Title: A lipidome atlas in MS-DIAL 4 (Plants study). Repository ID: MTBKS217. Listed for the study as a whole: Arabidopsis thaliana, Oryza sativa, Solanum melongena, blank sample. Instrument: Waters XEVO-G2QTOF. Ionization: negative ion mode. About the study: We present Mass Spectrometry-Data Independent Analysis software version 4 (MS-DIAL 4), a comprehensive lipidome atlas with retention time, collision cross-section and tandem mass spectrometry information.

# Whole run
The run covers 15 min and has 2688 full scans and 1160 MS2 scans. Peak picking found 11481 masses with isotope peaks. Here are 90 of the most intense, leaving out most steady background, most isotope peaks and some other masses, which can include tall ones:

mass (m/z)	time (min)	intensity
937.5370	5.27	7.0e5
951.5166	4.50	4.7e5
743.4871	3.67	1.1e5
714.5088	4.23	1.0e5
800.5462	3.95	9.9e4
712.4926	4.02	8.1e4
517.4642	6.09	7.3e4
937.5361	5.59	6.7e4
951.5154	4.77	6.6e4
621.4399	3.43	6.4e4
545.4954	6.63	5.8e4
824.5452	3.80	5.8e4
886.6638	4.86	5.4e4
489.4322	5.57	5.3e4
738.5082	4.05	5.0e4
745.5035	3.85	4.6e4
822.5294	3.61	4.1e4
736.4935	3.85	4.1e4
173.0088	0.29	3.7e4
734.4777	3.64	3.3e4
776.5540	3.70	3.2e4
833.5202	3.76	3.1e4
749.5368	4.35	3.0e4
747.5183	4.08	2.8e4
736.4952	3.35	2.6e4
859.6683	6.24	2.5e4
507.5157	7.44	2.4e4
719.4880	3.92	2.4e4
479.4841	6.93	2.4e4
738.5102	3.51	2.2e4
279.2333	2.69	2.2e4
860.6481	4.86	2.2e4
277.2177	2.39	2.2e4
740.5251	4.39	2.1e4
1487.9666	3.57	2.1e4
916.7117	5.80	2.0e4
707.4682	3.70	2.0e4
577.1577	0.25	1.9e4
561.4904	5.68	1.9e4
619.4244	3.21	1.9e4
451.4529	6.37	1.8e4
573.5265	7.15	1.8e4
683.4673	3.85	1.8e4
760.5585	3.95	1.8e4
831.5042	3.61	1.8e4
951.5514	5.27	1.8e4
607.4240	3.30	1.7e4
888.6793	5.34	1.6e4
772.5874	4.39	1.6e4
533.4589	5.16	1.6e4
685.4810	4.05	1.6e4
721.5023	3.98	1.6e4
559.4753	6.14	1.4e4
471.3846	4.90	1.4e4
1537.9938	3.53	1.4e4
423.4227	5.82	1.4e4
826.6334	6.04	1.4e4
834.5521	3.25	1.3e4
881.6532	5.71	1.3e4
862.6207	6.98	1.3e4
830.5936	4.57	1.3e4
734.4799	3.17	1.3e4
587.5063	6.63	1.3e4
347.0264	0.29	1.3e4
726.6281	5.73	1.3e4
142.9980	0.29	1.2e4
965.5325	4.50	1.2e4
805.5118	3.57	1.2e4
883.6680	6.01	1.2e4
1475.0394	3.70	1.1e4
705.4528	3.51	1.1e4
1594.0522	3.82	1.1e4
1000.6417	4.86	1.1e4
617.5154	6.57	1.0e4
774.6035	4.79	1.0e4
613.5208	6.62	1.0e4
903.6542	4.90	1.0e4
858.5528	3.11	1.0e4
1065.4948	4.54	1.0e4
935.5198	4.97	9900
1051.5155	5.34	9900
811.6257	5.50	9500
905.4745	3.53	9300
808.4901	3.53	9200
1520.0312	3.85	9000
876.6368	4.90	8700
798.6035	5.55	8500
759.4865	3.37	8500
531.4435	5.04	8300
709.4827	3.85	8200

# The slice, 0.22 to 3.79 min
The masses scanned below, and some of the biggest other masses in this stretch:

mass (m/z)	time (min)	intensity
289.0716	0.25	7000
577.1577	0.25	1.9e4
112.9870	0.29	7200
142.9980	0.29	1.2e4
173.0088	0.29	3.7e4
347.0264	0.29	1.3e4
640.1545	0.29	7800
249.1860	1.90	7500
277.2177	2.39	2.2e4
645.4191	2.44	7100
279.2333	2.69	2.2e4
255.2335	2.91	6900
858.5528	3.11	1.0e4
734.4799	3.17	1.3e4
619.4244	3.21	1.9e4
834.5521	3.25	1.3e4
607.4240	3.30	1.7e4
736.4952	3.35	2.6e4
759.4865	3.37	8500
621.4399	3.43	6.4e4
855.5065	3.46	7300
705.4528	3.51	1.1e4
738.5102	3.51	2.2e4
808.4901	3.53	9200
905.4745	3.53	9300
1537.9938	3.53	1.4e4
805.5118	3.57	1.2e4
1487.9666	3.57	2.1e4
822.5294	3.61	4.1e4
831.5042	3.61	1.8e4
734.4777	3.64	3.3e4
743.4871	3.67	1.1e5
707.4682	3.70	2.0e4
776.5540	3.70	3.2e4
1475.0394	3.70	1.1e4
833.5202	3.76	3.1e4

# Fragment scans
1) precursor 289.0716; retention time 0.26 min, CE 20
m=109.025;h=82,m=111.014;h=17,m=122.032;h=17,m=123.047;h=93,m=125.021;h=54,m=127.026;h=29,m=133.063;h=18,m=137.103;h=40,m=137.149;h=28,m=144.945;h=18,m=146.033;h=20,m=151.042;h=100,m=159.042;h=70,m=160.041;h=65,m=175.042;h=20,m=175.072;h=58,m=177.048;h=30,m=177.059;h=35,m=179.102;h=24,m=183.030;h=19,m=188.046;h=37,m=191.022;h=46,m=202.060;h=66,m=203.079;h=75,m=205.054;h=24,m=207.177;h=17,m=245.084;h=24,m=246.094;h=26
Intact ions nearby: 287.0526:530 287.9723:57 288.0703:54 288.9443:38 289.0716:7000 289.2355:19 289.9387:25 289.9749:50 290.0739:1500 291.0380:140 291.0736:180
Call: Composition C15H13O6-; not identified further. Possibly formed in the source. Some main peaks are unassigned, so the spectrum may be mixed.

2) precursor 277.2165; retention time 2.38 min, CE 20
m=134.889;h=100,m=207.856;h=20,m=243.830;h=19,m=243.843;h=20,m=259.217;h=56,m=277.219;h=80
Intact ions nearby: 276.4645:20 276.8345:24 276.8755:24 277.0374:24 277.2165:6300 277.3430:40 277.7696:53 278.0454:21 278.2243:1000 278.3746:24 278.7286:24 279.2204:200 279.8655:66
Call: Composition C18H29O2-; not identified further. A better scan would help confirm this. Some main peaks are unassigned, so the spectrum may be mixed.

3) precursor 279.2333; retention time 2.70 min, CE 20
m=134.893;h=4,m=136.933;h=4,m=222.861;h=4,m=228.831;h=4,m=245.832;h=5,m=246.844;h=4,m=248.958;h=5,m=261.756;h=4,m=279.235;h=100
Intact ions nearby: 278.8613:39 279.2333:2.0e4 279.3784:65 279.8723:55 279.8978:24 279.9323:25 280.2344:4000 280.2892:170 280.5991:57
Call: Tentative composition C18H31O2-.

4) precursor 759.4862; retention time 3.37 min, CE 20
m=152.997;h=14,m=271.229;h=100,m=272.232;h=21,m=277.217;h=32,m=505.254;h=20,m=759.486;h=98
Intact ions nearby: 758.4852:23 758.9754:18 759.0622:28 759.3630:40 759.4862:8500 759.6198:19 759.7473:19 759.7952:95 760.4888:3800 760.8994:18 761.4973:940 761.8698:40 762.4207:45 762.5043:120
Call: Tentative composition C40H72O11P-.
Peaks: 759.486 C40H72O11P- (precursor) | 277.217 C18H29O2- | 271.229 C16H31O3- | 152.997 C3H6O5P-

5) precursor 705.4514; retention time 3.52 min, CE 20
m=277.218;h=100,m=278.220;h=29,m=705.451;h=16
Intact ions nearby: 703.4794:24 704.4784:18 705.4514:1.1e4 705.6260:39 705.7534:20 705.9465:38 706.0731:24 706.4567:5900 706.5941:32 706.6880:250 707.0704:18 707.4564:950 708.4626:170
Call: [M-H]- of C40H67O8P; probably CCC=CCC=CCC=CCCCCCCCC(=O)OCC(COP(=O)(O)OC)OC(=O)CCCCCCCC=CCC=CCC=CCC or a near isomer. Likely class: Glycerophospholipids.
Peaks: 705.451 C40H66O8P- (precursor) | 277.218 C18H29O2-

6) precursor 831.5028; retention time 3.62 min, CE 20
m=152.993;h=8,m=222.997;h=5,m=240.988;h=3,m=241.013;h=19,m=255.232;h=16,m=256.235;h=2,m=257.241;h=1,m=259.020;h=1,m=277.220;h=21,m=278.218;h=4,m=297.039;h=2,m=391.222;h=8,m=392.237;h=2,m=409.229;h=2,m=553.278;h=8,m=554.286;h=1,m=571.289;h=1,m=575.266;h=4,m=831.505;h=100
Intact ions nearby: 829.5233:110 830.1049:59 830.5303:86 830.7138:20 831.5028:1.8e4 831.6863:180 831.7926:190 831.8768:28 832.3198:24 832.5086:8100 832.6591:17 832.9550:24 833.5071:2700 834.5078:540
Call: Composition C43H76O13P-; not identified further. Likely class: Glycerophospholipids.
Peaks: 831.505 C43H76O13P- (precursor) | 575.266 C27H44O11P- | 571.289 C25H48O12P- | 553.278 C25H46O11P- | 392.237 C26H32O3-• | 255.232 C16H31O2-

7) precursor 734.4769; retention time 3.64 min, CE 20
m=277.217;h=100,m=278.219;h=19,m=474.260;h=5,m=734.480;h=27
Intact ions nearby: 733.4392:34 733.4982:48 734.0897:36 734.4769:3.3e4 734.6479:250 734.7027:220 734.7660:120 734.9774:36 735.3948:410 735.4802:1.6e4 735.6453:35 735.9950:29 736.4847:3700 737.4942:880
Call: Probably PE 36:6, C41H70NO8P, as [M-H]-.
Peaks: 734.480 C41H69NO8P- (precursor) | 474.260 C23H41NO7P- | 277.217 C18H29O2-

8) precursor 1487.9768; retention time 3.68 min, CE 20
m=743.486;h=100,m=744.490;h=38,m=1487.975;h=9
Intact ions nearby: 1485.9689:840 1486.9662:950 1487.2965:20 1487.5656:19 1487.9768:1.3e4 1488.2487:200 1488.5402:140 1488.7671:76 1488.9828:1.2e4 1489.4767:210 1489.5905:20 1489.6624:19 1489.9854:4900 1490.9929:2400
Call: Tentative composition C80H145O20P2-. Another ion of the same compound would help confirm this. Some main peaks are unassigned, so the spectrum may be mixed.

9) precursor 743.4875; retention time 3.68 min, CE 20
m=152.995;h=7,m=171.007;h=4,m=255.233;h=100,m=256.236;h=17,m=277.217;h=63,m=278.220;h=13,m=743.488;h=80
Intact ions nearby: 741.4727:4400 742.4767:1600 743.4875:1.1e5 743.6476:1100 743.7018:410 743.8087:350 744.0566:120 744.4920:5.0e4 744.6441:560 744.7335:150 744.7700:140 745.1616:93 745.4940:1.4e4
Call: Level 3: PG 16:0_18:3 | C40H73O10P | [M-H]-.
Peaks: 743.488 C40H72O10P- (precursor) | 277.217 C18H29O2- | 255.233 C16H31O2- | 171.007 C3H8O6P- | 152.995 C3H6O5P-

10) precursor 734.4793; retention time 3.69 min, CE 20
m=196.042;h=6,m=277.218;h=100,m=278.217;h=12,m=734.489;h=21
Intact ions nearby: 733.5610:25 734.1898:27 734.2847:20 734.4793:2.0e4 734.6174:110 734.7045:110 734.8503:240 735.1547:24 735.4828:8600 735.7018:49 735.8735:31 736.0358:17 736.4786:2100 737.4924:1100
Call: phosphatidylethanolamine; PE 18:3_18:3; C41H70NO8P; [M-H]-.
Peaks: 277.218 C18H29O2-

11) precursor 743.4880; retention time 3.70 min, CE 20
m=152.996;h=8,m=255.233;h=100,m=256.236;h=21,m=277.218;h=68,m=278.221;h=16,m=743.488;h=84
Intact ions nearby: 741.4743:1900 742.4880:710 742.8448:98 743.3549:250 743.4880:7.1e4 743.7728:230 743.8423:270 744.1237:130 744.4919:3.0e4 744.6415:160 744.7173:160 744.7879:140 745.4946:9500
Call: Fragments are those of a phosphatidylglycerol (or its isomer BMP). Mass fits PG 16:0_18:3, C40H73O10P, as [M-H]-.
Peaks: 743.488 C40H72O10P- (precursor) | 277.218 C18H29O2- | 255.233 C16H31O2- | 152.996 C3H6O5P-

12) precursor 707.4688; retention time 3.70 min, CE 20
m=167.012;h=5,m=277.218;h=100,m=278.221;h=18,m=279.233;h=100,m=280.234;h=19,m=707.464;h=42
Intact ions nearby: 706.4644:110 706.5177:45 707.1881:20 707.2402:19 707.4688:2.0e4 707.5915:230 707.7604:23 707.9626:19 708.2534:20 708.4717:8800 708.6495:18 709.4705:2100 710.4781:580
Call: Likely formula C40H69O8P ([M-H]-, ion C40H68O8P-).
Candidates for C40H69O8P [M-H]-, with the chance of each: CCCCCC=CCC=CCC=CCCCCC(=O)OCC(COP(=O)(O)OC)OC(=O)CCCCCCCC=CCC=CCCCCC (in silico) 0.16 | not listed 0.84
Peaks: 707.464 C40H68O8P- (precursor) | 279.233 C18H31O2- | 277.218 C18H29O2- | 167.012 C4H8O5P-

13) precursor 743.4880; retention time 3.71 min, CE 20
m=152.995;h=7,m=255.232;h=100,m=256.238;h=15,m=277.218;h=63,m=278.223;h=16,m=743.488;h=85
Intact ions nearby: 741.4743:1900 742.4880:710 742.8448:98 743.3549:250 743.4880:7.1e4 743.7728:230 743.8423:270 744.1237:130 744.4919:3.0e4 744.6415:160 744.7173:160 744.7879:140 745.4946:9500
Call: PG 16:0_18:3, C40H73O10P, [M-H]-; phosphatidylglycerol (or its isomer BMP) by its class-specific fragments.
Peaks: 743.488 C40H72O10P- (precursor) | 277.218 C18H29O2- | 255.232 C16H31O2-

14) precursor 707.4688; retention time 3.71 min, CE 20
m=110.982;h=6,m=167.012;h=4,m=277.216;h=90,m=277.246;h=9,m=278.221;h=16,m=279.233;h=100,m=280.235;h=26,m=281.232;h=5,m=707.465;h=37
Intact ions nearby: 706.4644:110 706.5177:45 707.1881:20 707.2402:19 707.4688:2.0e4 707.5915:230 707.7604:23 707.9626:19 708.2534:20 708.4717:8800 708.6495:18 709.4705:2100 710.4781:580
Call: Likely formula C40H69O8P ([M-H]-, ion C40H68O8P-).
Candidates for C40H69O8P [M-H]-, with the chance of each: CCCCCC=CCC=CCC=CCCCCC(=O)OCC(COP(=O)(O)OC)OC(=O)CCCCCCCC=CCC=CCCCCC (in silico) 0.16 | not listed 0.84
Peaks: 707.465 C40H68O8P- (precursor) | 279.233 C18H31O2- | 277.216 C18H29O2- | 167.012 C4H8O5P-

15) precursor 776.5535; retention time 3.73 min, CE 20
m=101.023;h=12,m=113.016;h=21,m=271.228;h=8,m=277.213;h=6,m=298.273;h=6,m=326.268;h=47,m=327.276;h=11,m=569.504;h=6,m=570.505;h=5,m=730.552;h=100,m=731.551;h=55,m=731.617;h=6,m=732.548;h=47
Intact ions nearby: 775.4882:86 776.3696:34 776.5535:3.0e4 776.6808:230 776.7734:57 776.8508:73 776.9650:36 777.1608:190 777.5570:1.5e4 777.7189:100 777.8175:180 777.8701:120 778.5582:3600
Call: Composition C41H78NO12-; not identified further. Likely class: Sphingolipids.
Peaks: 730.552 C40H76NO10- loss of CH2O2 | 271.228 C16H31O3-

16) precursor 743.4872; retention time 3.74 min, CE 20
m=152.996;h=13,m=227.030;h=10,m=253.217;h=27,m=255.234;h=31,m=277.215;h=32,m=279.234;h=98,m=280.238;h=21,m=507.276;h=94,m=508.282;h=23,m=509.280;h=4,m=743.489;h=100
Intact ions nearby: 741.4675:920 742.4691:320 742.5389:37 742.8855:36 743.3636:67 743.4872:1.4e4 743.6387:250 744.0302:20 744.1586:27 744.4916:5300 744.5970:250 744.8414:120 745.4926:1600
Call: Fragments are those of a phosphatidylglycerol (or its isomer BMP). Mass fits PG 34:3, C40H73O10P, as [M-H]-.
Peaks: 743.489 C40H72O10P- (precursor) | 507.276 C24H44O9P- | 279.234 C18H31O2- | 255.234 C16H31O2- | 253.217 C16H29O2- | 152.996 C3H6O5P-

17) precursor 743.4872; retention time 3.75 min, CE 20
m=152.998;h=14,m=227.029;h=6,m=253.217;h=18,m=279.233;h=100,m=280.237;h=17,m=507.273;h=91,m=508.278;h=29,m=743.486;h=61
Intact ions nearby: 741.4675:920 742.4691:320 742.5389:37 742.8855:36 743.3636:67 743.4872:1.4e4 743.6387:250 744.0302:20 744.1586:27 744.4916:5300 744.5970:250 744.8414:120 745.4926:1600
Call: Composition C40H72O10P-; not identified further. Likely class: Glycerophospholipids.
Peaks: 743.486 C40H72O10P- (precursor) | 507.273 C24H44O9P- | 279.233 C18H31O2- | 253.217 C16H29O2-

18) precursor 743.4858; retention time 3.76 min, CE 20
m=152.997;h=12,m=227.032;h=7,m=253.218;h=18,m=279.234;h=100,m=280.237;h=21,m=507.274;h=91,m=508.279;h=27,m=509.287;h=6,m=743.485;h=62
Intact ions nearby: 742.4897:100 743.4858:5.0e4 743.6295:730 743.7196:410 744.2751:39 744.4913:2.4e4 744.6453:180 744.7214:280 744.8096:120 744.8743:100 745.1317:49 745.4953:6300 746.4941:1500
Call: phosphatidylglycerol (or its isomer BMP); PG 16:1_18:2; C40H73O10P; [M-H]-.
Peaks: 743.485 C40H72O10P- (precursor) | 509.287 C24H46O9P- | 507.274 C24H44O9P- | 279.234 C18H31O2- | 253.218 C16H29O2- | 227.032 C6H12O7P- | 152.997 C3H6O5P-

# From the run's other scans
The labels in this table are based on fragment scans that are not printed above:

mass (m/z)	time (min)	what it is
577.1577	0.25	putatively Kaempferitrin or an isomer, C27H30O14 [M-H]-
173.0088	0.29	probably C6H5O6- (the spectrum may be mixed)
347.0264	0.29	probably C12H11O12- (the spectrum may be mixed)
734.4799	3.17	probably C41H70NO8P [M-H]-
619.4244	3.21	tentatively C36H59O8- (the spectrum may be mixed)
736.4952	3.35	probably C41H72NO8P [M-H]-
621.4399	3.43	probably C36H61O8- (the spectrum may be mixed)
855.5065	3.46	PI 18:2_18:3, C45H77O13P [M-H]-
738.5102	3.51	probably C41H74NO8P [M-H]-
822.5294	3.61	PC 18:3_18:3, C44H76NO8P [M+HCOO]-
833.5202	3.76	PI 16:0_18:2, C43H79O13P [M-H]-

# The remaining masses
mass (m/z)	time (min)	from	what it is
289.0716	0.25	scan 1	probably C15H13O6- (the spectrum may be mixed)
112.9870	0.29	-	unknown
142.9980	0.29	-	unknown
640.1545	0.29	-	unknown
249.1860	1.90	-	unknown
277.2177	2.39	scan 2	probably C18H29O2- (the spectrum may be mixed)
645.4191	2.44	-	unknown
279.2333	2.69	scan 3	tentatively C18H31O2-
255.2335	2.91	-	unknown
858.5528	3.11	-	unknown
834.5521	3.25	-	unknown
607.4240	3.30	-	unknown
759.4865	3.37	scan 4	tentatively C40H72O11P-
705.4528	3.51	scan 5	likely CCC=CCC=CCC=CCCCCCCCC(=O)OCC(COP(=O)(O)OC)OC(=O)CCCCCCCC=CCC=CCC=CCC or an isomer, C40H67O8P [M-H]-
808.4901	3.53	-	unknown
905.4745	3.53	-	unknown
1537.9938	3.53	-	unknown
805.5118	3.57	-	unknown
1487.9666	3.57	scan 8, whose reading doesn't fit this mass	unknown
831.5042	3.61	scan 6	C43H76O13P-
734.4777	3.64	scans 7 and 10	likely PE 36:6, C41H70NO8P [M-H]-
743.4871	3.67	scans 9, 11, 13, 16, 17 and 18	PG 16:0_18:3 or its isomer BMP, C40H73O10P [M-H]-
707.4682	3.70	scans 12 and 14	probably C40H69O8P [M-H]-
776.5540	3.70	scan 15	C41H78NO12-
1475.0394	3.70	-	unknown